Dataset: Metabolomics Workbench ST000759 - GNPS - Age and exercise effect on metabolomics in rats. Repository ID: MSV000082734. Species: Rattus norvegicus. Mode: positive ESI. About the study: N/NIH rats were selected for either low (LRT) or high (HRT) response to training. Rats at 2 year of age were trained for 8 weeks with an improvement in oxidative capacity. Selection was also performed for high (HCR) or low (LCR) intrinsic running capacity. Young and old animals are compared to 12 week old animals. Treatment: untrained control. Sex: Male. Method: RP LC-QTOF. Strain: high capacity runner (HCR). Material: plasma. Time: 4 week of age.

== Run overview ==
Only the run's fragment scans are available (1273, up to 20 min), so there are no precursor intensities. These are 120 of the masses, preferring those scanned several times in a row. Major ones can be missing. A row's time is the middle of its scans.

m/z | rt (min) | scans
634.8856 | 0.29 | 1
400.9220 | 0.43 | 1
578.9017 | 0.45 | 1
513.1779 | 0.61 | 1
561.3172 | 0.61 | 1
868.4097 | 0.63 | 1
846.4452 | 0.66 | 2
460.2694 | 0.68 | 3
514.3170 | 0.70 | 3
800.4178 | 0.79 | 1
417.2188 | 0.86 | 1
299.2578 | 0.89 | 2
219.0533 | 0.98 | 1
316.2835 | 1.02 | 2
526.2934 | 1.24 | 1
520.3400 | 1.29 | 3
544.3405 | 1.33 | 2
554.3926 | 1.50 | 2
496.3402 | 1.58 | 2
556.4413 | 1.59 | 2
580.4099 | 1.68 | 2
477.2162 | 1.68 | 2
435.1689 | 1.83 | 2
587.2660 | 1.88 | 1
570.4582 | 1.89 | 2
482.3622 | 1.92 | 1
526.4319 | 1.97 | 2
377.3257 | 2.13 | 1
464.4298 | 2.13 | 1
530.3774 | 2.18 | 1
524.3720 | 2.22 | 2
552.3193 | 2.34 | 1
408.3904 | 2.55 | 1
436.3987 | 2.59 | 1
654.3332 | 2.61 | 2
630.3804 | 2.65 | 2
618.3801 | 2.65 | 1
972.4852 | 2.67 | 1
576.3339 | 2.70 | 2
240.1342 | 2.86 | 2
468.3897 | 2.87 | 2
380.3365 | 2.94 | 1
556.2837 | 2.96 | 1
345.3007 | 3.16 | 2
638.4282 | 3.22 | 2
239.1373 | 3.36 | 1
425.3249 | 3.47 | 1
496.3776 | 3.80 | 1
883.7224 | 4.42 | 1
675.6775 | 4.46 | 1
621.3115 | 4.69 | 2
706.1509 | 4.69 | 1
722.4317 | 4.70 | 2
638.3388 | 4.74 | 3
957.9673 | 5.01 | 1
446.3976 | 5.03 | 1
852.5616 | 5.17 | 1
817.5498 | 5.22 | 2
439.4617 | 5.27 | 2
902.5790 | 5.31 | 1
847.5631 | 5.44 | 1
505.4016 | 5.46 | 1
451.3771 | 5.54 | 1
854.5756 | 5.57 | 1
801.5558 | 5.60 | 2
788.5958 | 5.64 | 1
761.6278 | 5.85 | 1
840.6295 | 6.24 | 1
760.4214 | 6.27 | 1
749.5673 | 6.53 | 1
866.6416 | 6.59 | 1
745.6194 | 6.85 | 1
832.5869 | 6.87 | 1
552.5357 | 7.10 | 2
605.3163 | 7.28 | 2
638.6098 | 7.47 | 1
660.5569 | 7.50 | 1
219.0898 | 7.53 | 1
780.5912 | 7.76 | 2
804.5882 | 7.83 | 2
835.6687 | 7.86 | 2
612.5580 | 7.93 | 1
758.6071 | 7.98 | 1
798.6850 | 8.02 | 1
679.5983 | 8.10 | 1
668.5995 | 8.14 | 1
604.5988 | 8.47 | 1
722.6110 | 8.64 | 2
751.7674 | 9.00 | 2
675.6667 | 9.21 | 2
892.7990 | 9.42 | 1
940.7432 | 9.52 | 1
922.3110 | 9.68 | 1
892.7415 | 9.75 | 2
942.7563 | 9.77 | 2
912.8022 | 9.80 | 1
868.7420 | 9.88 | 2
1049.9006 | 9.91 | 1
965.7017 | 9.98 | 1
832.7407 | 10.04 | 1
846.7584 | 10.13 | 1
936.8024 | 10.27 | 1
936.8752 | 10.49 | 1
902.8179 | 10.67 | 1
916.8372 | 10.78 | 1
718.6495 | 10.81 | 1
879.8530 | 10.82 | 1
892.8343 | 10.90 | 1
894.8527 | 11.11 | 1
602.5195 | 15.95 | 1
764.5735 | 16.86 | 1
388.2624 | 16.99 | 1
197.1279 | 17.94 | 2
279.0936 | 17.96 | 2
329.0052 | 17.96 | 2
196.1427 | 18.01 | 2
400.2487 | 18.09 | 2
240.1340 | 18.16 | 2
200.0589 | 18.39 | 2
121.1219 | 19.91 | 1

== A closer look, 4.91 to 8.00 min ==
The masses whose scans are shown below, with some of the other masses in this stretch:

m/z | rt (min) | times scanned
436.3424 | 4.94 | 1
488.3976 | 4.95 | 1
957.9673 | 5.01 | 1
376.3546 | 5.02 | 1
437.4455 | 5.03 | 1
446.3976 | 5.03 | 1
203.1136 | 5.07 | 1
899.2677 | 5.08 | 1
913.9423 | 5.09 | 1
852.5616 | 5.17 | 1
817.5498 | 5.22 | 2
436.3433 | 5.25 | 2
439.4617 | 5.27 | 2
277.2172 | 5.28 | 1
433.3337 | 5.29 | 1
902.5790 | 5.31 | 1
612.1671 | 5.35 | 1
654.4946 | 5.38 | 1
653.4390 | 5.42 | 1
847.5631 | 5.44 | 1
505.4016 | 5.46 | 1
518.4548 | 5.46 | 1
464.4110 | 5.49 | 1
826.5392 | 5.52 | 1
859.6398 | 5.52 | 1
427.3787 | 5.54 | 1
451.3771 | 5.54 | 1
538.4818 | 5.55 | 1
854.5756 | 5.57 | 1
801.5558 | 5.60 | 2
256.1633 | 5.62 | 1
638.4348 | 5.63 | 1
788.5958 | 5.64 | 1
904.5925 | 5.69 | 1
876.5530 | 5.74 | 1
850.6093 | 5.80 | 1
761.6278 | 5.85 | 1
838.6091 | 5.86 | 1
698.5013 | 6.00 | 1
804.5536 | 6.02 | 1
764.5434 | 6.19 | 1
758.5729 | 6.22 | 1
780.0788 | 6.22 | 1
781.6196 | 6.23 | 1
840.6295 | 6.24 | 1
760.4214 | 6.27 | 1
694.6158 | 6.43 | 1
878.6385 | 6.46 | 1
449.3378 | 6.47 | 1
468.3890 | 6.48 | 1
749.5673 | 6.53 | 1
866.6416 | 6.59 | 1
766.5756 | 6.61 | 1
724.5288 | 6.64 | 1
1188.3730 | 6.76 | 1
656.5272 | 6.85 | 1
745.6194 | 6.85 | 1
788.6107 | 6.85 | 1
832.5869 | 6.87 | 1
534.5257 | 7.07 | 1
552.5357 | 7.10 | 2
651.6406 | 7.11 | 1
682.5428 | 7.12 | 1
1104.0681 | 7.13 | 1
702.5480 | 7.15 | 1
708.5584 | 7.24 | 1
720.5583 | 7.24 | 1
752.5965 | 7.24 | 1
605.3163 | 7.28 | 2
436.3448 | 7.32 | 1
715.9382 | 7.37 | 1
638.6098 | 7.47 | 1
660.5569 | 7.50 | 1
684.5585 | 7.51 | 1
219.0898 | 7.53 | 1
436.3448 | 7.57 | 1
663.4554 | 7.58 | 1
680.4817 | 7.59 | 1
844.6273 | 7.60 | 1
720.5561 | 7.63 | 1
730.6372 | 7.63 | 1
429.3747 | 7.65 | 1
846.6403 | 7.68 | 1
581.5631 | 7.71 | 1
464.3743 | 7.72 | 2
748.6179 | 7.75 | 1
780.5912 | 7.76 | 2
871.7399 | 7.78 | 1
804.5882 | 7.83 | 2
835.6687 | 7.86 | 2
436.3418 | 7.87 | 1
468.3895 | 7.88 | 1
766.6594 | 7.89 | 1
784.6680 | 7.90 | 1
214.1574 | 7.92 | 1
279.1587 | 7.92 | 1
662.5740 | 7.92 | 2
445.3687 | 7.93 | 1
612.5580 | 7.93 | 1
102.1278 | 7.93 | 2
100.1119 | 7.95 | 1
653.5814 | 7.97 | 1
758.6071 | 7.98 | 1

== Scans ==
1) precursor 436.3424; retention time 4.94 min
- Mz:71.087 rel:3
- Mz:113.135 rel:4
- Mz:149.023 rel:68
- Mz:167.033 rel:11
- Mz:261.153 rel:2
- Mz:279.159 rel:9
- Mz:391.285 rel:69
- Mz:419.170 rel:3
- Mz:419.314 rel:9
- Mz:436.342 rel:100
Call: C26H46NO4+; most likely C26H42O4 as [M+NH4]+. No structure assigned. Estimated probability 0.94. Likely class: Benzene and substituted derivatives.
Annotated peaks: 149.023 C8H5O3+ | 167.033 C8H7O4+ | 279.159 C16H23O4+ | 391.285 C24H39O4+ | 419.314 C26H43O4+ | 436.342 C26H46NO4+ precursor

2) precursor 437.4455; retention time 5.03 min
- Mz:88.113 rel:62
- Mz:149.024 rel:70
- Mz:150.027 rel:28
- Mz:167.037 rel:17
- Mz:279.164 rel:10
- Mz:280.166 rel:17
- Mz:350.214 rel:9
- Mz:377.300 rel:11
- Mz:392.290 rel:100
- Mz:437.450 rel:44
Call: By mass alone: 88.113 C5H14N+. No confident formula. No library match.

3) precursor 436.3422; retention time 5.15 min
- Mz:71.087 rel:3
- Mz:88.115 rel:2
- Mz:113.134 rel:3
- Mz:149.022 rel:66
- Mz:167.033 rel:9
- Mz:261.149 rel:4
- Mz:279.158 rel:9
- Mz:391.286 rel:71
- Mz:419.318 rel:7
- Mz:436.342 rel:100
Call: C26H46NO4+; most likely C26H42O4 as [M+NH4]+. No structure assigned. Estimated probability 0.94. Likely class: Benzene and substituted derivatives.
Annotated peaks: 149.022 C8H5O3+ | 167.033 C8H7O4+ | 279.158 C16H23O4+ | 391.286 C24H39O4+ | 419.318 C26H43O4+ | 436.342 C26H46NO4+ precursor

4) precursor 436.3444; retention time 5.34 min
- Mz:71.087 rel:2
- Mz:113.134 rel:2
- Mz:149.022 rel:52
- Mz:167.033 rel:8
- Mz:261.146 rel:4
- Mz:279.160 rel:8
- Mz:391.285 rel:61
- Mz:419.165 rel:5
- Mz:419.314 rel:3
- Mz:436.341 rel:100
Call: C26H46NO4+; most likely C26H42O4 as [M+NH4]+. No structure assigned. Estimated probability 0.94. Likely class: Benzene and substituted derivatives.
Annotated peaks: 167.033 C8H7O4+ | 279.160 C16H23O4+ | 391.285 C24H39O4+ | 419.314 C26H43O4+ | 436.341 C26H46NO4+ precursor

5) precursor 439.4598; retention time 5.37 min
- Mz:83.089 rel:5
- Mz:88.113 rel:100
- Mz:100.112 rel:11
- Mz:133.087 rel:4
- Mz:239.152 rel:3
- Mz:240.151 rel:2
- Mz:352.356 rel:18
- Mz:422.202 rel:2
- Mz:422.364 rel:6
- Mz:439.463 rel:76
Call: Ion formula probably C28H59N2O+. Estimated probability 0.77.
Annotated peaks: 88.113 C5H14N+ | 100.112 C6H14N+ | 352.356 C23H46NO+ | 439.463 C28H59N2O+ precursor

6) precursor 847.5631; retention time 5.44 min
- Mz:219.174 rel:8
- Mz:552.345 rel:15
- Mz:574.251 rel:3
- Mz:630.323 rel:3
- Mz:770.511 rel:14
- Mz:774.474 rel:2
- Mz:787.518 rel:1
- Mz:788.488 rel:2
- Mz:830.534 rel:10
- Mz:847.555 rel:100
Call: Mass differences fit NH3 to 830.534, C3H9N to 788.488. No confident formula. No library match.

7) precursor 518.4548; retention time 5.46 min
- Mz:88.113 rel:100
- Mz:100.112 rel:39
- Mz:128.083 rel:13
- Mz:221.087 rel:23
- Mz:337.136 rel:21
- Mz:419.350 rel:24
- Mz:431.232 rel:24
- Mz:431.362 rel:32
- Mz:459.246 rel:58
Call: By mass alone: 100.112 C6H14N+, 88.113 C5H14N+. No confident formula. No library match.

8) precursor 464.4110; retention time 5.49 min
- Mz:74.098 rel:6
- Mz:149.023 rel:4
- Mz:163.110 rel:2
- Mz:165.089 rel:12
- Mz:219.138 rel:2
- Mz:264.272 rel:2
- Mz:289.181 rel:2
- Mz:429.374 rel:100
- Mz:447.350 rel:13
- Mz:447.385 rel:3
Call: Ion formula probably C29H54NO3+. This ion alone may not settle the call. Estimated probability 0.59.
Annotated peaks: 429.374 C29H49O2+

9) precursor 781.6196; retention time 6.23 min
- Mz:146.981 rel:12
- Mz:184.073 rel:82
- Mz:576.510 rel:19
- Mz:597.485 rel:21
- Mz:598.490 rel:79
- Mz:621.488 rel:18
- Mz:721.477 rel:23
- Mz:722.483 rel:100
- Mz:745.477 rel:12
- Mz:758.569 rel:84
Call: Composition C45H86N2O6P+; not identified further.

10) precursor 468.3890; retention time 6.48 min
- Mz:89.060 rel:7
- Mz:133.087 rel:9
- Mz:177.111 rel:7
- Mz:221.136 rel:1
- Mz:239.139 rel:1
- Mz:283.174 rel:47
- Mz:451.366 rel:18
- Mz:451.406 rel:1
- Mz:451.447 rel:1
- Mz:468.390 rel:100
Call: [M+NH4]+ of C24H50O7; a weak lead is Hexaethylene glycol monododecyl ether, CCCCCCCCCCCCOCCOCCOCCOCCOCCOCCO or something close to it. Estimated probability 0.51. Likely class: Organooxygen compounds.
Annotated peaks: 283.174 C12H27O7+ | 451.366 C24H51O7+ | 468.390 C24H54NO7+ precursor
Chance of each structure for C24H50O7 [M+NH4]+: 0.27 Hexaethylene glycol monododecyl ether, CCCCCCCCCCCCOCCOCCOCCOCCOCCOCCO | 0.04 CCCCCCCCCCC(C)OCCOCCOCCOCCOCCOCCO (in silico) | 0.03 CCCCCCCC(CCCC)OCCOCCOCCOCCOCCOCCO | 0.66 not listed

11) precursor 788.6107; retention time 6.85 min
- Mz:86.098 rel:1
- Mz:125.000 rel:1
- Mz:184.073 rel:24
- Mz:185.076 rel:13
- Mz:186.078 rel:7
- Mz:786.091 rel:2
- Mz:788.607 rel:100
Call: Composition C44H85NO8P+; not identified further. Estimated probability 0.96. Likely class: Glycerophospholipids. What was isolated is the M+2 isotope of that ion.

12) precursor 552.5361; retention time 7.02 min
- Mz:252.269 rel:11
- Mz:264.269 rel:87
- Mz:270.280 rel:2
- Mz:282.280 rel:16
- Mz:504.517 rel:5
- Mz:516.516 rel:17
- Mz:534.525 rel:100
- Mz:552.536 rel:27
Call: [M+H]+ of Cer 18:1;O2/17:0, C35H69NO3 (rule-based lipid annotation).
Annotated peaks: 252.269 C17H34N+ | 264.269 C18H34N+ | 282.280 C18H36NO+ | 504.517 C34H66NO+ | 516.516 C35H66NO+ | 534.525 C35H68NO2+ | 552.536 C35H70NO3+ precursor

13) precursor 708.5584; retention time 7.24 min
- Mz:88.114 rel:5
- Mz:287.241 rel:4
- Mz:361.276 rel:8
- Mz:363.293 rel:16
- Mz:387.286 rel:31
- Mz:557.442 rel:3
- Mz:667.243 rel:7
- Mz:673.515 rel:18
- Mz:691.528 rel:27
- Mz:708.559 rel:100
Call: Composition C45H74NO5+; not identified further. Estimated probability 0.93.
Annotated peaks: 363.293 C26H37N+• | 557.442 C35H59NO4+• | 673.515 C45H69O4+ | 691.528 C45H71O5+ | 708.559 C45H74NO5+ precursor

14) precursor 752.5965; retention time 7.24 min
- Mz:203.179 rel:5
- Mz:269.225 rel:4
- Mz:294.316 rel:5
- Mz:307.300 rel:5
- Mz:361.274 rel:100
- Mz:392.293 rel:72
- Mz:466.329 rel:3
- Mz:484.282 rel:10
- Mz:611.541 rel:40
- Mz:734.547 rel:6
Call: Ranked ion formulas (unconfirmed): C44H83NO6P+ 0.61. Under C44H83NO6P+: assigned product ions: 611.541 C41H71O3+, 484.282 C25H43NO6P+, 361.274 C23H37O3+, 307.300 C21H39O+, 294.316 C20H40N+, 269.225 C20H29+, 203.179 C15H23+. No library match.

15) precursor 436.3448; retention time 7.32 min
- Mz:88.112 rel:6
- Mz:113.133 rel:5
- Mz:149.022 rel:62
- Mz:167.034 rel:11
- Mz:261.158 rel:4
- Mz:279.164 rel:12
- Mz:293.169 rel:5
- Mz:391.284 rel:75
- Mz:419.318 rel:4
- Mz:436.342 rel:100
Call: Mass differences fit C2H7N to 391.284. By mass alone: 113.133 C8H17+, 88.112 C5H14N+. No confident formula. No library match.

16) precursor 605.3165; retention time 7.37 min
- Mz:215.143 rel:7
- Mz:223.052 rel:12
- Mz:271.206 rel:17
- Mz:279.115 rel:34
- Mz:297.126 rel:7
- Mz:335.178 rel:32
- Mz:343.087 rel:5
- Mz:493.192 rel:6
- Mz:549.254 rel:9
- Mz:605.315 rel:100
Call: [M+H]+ of C33H50O6P2. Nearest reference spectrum Bis (2,4-di-tert-butylphenyl) pentaerythritol diphosphite, CC(C)(C)c1ccc(OP2OCC3(CO2)COP(Oc2ccc(C(C)(C)C)cc2C(C)(C)C)OC3)c(C(C)(C)C)c1; the fit is partial, so an isomer is as likely.
Annotated peaks: 215.143 C15H19O+ | 223.052 C11H12O3P+ | 271.206 C19H27O+ | 279.115 C15H20O3P+ | 335.178 C19H28O3P+ | 605.315 C33H51O6P2+ precursor

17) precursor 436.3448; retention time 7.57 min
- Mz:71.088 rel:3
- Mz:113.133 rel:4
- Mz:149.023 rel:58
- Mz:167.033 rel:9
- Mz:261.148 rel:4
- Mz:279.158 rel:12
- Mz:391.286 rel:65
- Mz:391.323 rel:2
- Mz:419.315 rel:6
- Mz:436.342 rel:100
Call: C26H46NO4+; most likely C26H42O4 as [M+NH4]+. No structure assigned. Estimated probability 0.94. Likely class: Benzene and substituted derivatives.
Annotated peaks: 113.133 C8H17+ | 149.023 C8H5O3+ | 279.158 C16H23O4+ | 391.286 C24H39O4+ | 419.315 C26H43O4+ | 436.342 C26H46NO4+ precursor

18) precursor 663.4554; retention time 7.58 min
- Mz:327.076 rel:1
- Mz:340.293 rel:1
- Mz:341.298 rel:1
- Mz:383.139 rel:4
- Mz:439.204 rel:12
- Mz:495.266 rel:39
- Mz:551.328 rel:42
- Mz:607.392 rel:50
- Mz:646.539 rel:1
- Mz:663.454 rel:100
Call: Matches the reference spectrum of Tris(2,4-di-tert-butylphenyl)phosphate. Formula C42H63O4P, ion [M+H]+, structure CC(C)(C)c1ccc(OP(=O)(Oc2ccc(C(C)(C)C)cc2C(C)(C)C)Oc2ccc(C(C)(C)C)cc2C(C)(C)C)c(C(C)(C)C)c1. Class: Organic acids and derivatives / Organic phosphoric acids and derivatives.
Annotated peaks: 383.139 C22H24O4P+ | 439.204 C26H32O4P+ | 495.266 C30H40O4P+ | 551.328 C34H48O4P+ | 607.392 C38H56O4P+ | 663.454 C42H64O4P+ precursor

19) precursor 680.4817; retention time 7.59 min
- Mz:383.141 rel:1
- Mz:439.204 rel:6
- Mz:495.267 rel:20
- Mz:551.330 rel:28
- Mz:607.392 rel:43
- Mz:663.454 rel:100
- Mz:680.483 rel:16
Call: Elutes with scan 18, and the two masses fit one molecule, C42H63O4P, as [M+H]+ there and [M+NH4]+ here. Likely Tris(2,4-di-tert-butylphenyl)phosphate, CC(C)(C)c1ccc(OP(=O)(Oc2ccc(C(C)(C)C)cc2C(C)(C)C)Oc2ccc(C(C)(C)C)cc2C(C)(C)C)c(C(C)(C)C)c1 (C42H63O4P, [M+NH4]+). Estimated probability 0.73. Likely class: Organic phosphoric acids and derivatives.
Annotated peaks: 439.204 C26H32O4P+ | 495.267 C30H40O4P+ | 551.330 C34H48O4P+ | 607.392 C38H56O4P+ | 663.454 C42H64O4P+ | 680.483 C42H67NO4P+ precursor
Chance of each structure for C42H63O4P [M+NH4]+: 0.73 Tris(2,4-di-tert-butylphenyl)phosphate, CC(C)(C)c1ccc(OP(=O)(Oc2ccc(C(C)(C)C)cc2C(C)(C)C)Oc2ccc(C(C)(C)C)cc2C(C)(C)C)c(C(C)(C)C)c1 | 0.04 tris(3,5-ditert-butylphenyl) phosphate, CC(C)(C)c1cc(OP(=O)(Oc2cc(C(C)(C)C)cc(C(C)(C)C)c2)Oc2cc(C(C)(C)C)cc(C(C)(C)C)c2)cc(C(C)(C)C)c1 | 0.23 not listed

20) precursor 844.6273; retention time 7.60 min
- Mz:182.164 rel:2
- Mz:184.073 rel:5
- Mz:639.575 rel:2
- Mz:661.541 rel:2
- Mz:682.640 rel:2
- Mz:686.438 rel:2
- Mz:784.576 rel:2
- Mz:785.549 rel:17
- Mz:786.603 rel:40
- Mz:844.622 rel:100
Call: Ion formula probably C48H88NNaO7P+. This scan alone may not settle the call.

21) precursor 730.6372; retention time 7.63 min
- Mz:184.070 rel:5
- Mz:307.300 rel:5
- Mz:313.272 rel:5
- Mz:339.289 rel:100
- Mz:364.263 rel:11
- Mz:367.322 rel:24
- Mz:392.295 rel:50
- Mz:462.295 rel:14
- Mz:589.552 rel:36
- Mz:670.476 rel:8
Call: Ranked ion formulas (unconfirmed): C46H84NO5+ 0.71. The first would be C46H80O5 as [M+NH4]+. Under C46H84NO5+: peaks explained: 589.552 C39H73O3+, 392.295 C27H38NO+, 367.322 C23H43O3+, 364.263 C25H34NO+, 339.289 C21H39O3+, 313.272 C19H37O3+, 307.300 C21H39O+. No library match.

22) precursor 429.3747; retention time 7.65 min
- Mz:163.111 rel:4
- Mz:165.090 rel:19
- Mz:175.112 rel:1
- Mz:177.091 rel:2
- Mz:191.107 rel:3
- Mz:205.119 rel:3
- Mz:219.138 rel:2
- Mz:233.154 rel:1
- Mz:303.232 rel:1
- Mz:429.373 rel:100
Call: Composition C29H49O2+; not identified further. Estimated probability 0.99. Likely class: Prenol lipids.
Annotated peaks: 163.111 C11H15O+ | 165.090 C10H13O2+ | 175.112 C12H15O+ | 177.091 C11H13O2+ | 191.107 C12H15O2+ | 219.138 C14H19O2+ | 233.154 C15H21O2+ | 303.232 C20H31O2+ | 429.373 C29H49O2+ precursor
Chance of each structure: 0.12 Cc1c(C)c2c(c(C)c1O)C=CC(C)(CCCC(C)CCCC(C)CCCC(C)C)O2 as [M+H]+ | 0.09 Tocopherylquinone, CC1=C(C)C(=O)C(CCC(C)(O)CCCC(C)CCCC(C)CCCC(C)C)=C(C)C1=O as [M+H-H2O]+ | 0.04 Cc1c(C)c2c(c(C)c1O)CCC(C)(CCCC(C)CCCC(C)CCCC(C)(C)O)O2 as [M+H-H2O]+ | 0.03 13-hydroxy-alpha-tocopherol, Cc1c(C)c2c(c(C)c1O)CCC(C)(CCCC(C)CCCC(C)CCCC(C)CO)O2 as [M+H-H2O]+ | 0.72 not listed

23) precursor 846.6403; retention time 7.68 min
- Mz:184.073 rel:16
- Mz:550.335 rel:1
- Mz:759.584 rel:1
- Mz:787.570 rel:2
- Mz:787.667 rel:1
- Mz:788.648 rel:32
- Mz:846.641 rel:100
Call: Ion formula probably C48H90NNaO7P+. This ion alone may not settle the call.

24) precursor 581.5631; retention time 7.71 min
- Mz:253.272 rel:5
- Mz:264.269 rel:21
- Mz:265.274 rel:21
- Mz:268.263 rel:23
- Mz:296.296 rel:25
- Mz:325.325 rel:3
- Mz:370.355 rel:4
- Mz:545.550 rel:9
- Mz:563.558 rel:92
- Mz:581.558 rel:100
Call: Composition C36H73N2O3+; not identified further.

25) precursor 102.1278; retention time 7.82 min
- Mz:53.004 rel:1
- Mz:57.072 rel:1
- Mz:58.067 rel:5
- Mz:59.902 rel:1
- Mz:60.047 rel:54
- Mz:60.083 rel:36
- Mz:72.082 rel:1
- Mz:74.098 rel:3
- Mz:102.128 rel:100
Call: Ion formula probably C6H16N+.

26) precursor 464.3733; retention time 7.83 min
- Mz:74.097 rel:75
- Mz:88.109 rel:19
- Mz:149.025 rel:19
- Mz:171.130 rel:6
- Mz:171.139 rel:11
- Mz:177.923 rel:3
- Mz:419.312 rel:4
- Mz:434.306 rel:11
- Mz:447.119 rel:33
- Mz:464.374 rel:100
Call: Ion formula probably C28H50NO4+. This scan alone may not settle the call. Estimated probability 0.82.
Annotated peaks: 74.097 C4H12N+ | 171.139 C10H19O2+ | 464.374 C28H50NO4+ precursor

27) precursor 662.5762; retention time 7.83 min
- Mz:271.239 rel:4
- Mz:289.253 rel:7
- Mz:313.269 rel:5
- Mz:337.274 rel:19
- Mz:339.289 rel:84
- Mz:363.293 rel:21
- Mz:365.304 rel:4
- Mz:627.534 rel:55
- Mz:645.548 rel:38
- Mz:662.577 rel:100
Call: Composition C41H76NO5+; not identified further. Estimated probability 0.99. Likely class: Glycerolipids.
Annotated peaks: 289.253 C20H33O+ | 337.274 C21H37O3+ | 339.289 C21H39O3+ | 363.293 C26H37N+• | 365.304 C23H41O3+ | 627.534 C41H71O4+ | 645.548 C41H73O5+ | 662.577 C41H76NO5+ precursor

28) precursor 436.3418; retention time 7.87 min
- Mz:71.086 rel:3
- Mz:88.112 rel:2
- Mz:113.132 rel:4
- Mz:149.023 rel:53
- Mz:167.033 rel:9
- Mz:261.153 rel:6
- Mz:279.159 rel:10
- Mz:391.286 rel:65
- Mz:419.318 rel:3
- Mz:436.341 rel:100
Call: C26H46NO4+; most likely C26H42O4 as [M+NH4]+. No structure assigned. Estimated probability 0.94. Likely class: Benzene and substituted derivatives.
Annotated peaks: 113.132 C8H17+ | 149.023 C8H5O3+ | 167.033 C8H7O4+ | 279.159 C16H23O4+ | 391.286 C24H39O4+ | 436.341 C26H46NO4+ precursor

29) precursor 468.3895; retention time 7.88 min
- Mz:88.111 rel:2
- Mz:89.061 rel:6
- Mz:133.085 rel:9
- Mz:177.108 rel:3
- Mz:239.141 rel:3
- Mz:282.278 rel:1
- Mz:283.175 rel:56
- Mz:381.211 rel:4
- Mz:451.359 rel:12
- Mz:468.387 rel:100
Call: C24H54NO7+; most likely C24H50O7 as [M+NH4]+. No structure assigned. This scan alone may not settle the call. Estimated probability 0.85.
Annotated peaks: 283.175 C12H27O7+ | 468.387 C24H54NO7+ precursor
Chance of each structure for C24H50O7 [M+NH4]+: 0.28 Hexaethylene glycol monododecyl ether, CCCCCCCCCCCCOCCOCCOCCOCCOCCOCCO | 0.06 CCCCCCCCCCC(C)OCCOCCOCCOCCOCCOCCO (in silico) | 0.66 not listed

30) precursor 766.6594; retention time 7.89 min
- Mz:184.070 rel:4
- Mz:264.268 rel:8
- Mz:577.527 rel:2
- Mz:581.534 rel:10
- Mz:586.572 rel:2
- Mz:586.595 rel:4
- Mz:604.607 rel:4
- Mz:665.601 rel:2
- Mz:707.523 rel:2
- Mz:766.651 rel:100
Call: Mass differences fit C6H10O5 to 604.607, C6H12O6 to 586.595. No confident formula. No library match.

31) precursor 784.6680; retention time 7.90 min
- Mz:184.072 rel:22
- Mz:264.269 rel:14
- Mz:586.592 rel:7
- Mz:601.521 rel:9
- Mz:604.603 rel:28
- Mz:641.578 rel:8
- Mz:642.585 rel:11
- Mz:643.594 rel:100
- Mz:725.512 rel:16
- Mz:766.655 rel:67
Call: Composition C46H90NO8+; not identified further. Estimated probability 1.00.
Annotated peaks: 264.269 C18H34N+ | 586.592 C40H76NO+ | 604.603 C40H78NO2+ | 766.655 C46H88NO7+

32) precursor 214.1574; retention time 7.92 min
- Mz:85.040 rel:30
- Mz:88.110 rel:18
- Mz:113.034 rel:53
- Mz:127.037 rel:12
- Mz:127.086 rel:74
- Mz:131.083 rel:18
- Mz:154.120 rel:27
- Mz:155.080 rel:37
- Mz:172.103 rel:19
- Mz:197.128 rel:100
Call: By mass alone: 85.040 C3H5N2O+. No confident formula. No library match.

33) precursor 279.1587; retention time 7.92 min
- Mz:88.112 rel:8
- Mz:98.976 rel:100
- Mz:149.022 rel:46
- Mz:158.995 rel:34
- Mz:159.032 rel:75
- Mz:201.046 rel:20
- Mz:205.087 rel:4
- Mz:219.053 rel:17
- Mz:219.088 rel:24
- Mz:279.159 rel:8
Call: Ion formula probably C16H23O4+. Possibly formed in the source. Some main peaks are unassigned, so the spectrum may be mixed.

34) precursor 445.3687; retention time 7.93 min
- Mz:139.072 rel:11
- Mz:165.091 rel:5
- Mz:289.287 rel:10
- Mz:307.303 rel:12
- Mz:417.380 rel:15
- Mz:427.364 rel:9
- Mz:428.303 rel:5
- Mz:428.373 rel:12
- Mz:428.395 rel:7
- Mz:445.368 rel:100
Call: Ion formula probably C29H49O3+.

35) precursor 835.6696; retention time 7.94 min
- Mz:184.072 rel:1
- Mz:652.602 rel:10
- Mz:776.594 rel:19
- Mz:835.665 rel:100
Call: [M+Na]+ of SM 42:2;O2, C47H93N2O6P. Estimated probability 0.95.
Annotated peaks: 776.594 C44H84NNaO6P+ | 835.665 C47H93N2NaO6P+ precursor

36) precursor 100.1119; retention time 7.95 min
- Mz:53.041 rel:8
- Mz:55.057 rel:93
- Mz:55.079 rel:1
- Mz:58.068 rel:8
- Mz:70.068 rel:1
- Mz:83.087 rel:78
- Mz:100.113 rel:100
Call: Ion formula probably C6H14N+. This scan alone may not settle the call.

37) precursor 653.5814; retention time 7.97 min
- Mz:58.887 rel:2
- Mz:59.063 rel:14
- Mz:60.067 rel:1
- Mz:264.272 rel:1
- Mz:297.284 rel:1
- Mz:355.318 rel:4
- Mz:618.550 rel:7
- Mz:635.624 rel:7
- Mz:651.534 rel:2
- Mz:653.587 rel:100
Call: Ion formula probably C39H77N2O5+. This ion alone may not settle the call.

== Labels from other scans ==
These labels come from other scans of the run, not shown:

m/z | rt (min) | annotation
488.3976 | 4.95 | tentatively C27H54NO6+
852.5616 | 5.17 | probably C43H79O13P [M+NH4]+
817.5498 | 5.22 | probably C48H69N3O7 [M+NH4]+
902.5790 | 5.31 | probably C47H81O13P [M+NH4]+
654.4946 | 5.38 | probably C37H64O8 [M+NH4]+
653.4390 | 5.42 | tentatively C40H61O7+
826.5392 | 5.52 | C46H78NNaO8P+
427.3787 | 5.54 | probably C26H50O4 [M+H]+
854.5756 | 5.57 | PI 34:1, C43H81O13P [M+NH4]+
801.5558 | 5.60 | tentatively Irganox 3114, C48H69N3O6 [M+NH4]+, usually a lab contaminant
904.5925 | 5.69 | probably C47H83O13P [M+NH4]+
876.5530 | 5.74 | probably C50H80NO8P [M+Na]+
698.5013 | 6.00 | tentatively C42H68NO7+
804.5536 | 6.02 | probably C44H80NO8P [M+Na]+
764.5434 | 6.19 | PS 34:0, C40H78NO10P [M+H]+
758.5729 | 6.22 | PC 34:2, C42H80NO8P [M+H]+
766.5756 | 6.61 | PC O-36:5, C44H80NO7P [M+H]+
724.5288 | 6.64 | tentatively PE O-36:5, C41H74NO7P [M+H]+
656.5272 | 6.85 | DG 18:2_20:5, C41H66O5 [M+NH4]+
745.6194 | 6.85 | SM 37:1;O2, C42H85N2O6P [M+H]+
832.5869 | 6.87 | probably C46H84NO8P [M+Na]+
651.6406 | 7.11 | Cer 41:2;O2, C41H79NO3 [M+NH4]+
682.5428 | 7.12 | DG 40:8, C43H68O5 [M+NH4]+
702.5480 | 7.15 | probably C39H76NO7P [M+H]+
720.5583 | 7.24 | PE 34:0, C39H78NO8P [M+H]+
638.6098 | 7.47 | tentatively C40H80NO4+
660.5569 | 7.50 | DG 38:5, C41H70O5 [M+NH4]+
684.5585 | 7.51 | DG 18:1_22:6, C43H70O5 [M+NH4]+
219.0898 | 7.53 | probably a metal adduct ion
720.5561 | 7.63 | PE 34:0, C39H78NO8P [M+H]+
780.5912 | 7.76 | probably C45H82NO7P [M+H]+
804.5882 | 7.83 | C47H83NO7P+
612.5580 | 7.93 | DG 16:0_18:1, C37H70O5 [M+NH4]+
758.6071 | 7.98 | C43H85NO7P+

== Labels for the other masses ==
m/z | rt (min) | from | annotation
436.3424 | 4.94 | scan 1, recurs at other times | probably C26H42O4 [M+NH4]+ (perhaps background, or a peak's tail)
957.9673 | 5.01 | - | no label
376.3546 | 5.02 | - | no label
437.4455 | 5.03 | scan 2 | no label
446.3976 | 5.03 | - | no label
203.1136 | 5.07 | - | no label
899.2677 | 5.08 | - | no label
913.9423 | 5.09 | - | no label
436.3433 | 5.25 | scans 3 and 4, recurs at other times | probably C26H42O4 [M+NH4]+ (perhaps background, or a peak's tail)
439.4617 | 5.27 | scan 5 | tentatively C28H59N2O+
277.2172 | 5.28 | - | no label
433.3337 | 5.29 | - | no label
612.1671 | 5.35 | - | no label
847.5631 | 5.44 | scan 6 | no label
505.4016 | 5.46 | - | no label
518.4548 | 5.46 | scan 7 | no label
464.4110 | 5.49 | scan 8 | tentatively C29H54NO3+
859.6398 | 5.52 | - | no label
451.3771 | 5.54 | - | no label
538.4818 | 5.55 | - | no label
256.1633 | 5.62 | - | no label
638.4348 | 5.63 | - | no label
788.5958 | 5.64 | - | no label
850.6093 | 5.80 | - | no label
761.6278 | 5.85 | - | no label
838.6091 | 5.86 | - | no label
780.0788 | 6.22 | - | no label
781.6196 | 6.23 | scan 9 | probably C45H86N2O6P+
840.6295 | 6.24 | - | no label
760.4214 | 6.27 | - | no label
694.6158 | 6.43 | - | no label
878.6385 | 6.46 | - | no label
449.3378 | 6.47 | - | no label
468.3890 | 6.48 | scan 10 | tentatively Hexaethylene glycol monododecyl ether or an isomer, C24H50O7 [M+NH4]+, usually a lab contaminant
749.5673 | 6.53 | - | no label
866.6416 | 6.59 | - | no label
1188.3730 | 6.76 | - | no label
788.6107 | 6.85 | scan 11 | perhaps an isotope peak of C44H85NO8P+
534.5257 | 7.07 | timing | probably [M+H-H2O]+ of the molecule that gives 552.5357 (Cer 18:1;O2/17:0)
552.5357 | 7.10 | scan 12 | Cer 18:1;O2/17:0, C35H69NO3 [M+H]+
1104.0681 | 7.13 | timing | probably [2M+H]+ of the molecule that gives 552.5357 (Cer 18:1;O2/17:0)
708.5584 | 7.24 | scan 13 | C45H74NO5+
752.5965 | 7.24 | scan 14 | no label
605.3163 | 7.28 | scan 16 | tentatively Bis (2,4-di-tert-butylphenyl) pentaerythritol diphosphite or an isomer, C33H50O6P2 [M+H]+, usually a lab contaminant
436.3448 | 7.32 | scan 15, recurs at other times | no label (perhaps background, or a peak's tail)
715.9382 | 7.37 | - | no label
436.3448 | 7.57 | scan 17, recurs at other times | probably C26H42O4 [M+NH4]+ (perhaps background, or a peak's tail)
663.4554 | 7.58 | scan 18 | putatively Tris(2,4-di-tert-butylphenyl)phosphate, C42H63O4P [M+H]+, usually a lab contaminant
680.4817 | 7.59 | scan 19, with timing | probably [M+NH4]+ of the molecule that gives 663.4554 (putatively Tris(2,4-di-tert-butylphenyl)phosphate), usually a lab contaminant
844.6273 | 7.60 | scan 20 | tentatively C48H88NNaO7P+
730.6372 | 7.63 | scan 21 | no label
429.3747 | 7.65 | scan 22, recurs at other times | C29H49O2+ (perhaps background, or a peak's tail)
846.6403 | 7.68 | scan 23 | tentatively C48H90NNaO7P+
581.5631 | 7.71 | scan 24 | probably C36H73N2O3+
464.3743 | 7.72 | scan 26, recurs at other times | tentatively C28H50NO4+ (perhaps background, or a peak's tail)
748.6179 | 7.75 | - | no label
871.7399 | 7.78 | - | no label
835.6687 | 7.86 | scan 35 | SM 42:2;O2, C47H93N2O6P [M+Na]+
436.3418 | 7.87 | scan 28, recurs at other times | probably C26H42O4 [M+NH4]+ (perhaps background, or a peak's tail)
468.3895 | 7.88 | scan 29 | probably C24H50O7 [M+NH4]+
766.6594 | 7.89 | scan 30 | no label
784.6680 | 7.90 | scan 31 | C46H90NO8+
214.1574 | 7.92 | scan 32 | no label
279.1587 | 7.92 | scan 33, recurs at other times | tentatively C16H23O4+ (the spectrum may be mixed) (perhaps background, or a peak's tail)
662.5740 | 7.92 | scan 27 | C41H76NO5+
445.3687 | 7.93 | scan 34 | tentatively C29H49O3+
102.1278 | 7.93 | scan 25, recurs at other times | tentatively C6H16N+ (perhaps background, or a peak's tail)
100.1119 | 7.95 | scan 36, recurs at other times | tentatively C6H14N+ (perhaps background, or a peak's tail)
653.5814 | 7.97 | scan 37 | tentatively C39H77N2O5+

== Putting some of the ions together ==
- At 7.10 min, 3 masses probably come from one molecule, Cer 18:1;O2/17:0 (C35H69NO3): 552.5357 [M+H]+, 534.5257 [M+H-H2O]+ and 1104.0681 [2M+H]+.
- At 7.58 min, 2 masses probably come from one molecule, putatively Tris(2,4-di-tert-butylphenyl)phosphate (C42H63O4P), usually a lab contaminant: 663.4554 [M+H]+ and 680.4817 [M+NH4]+.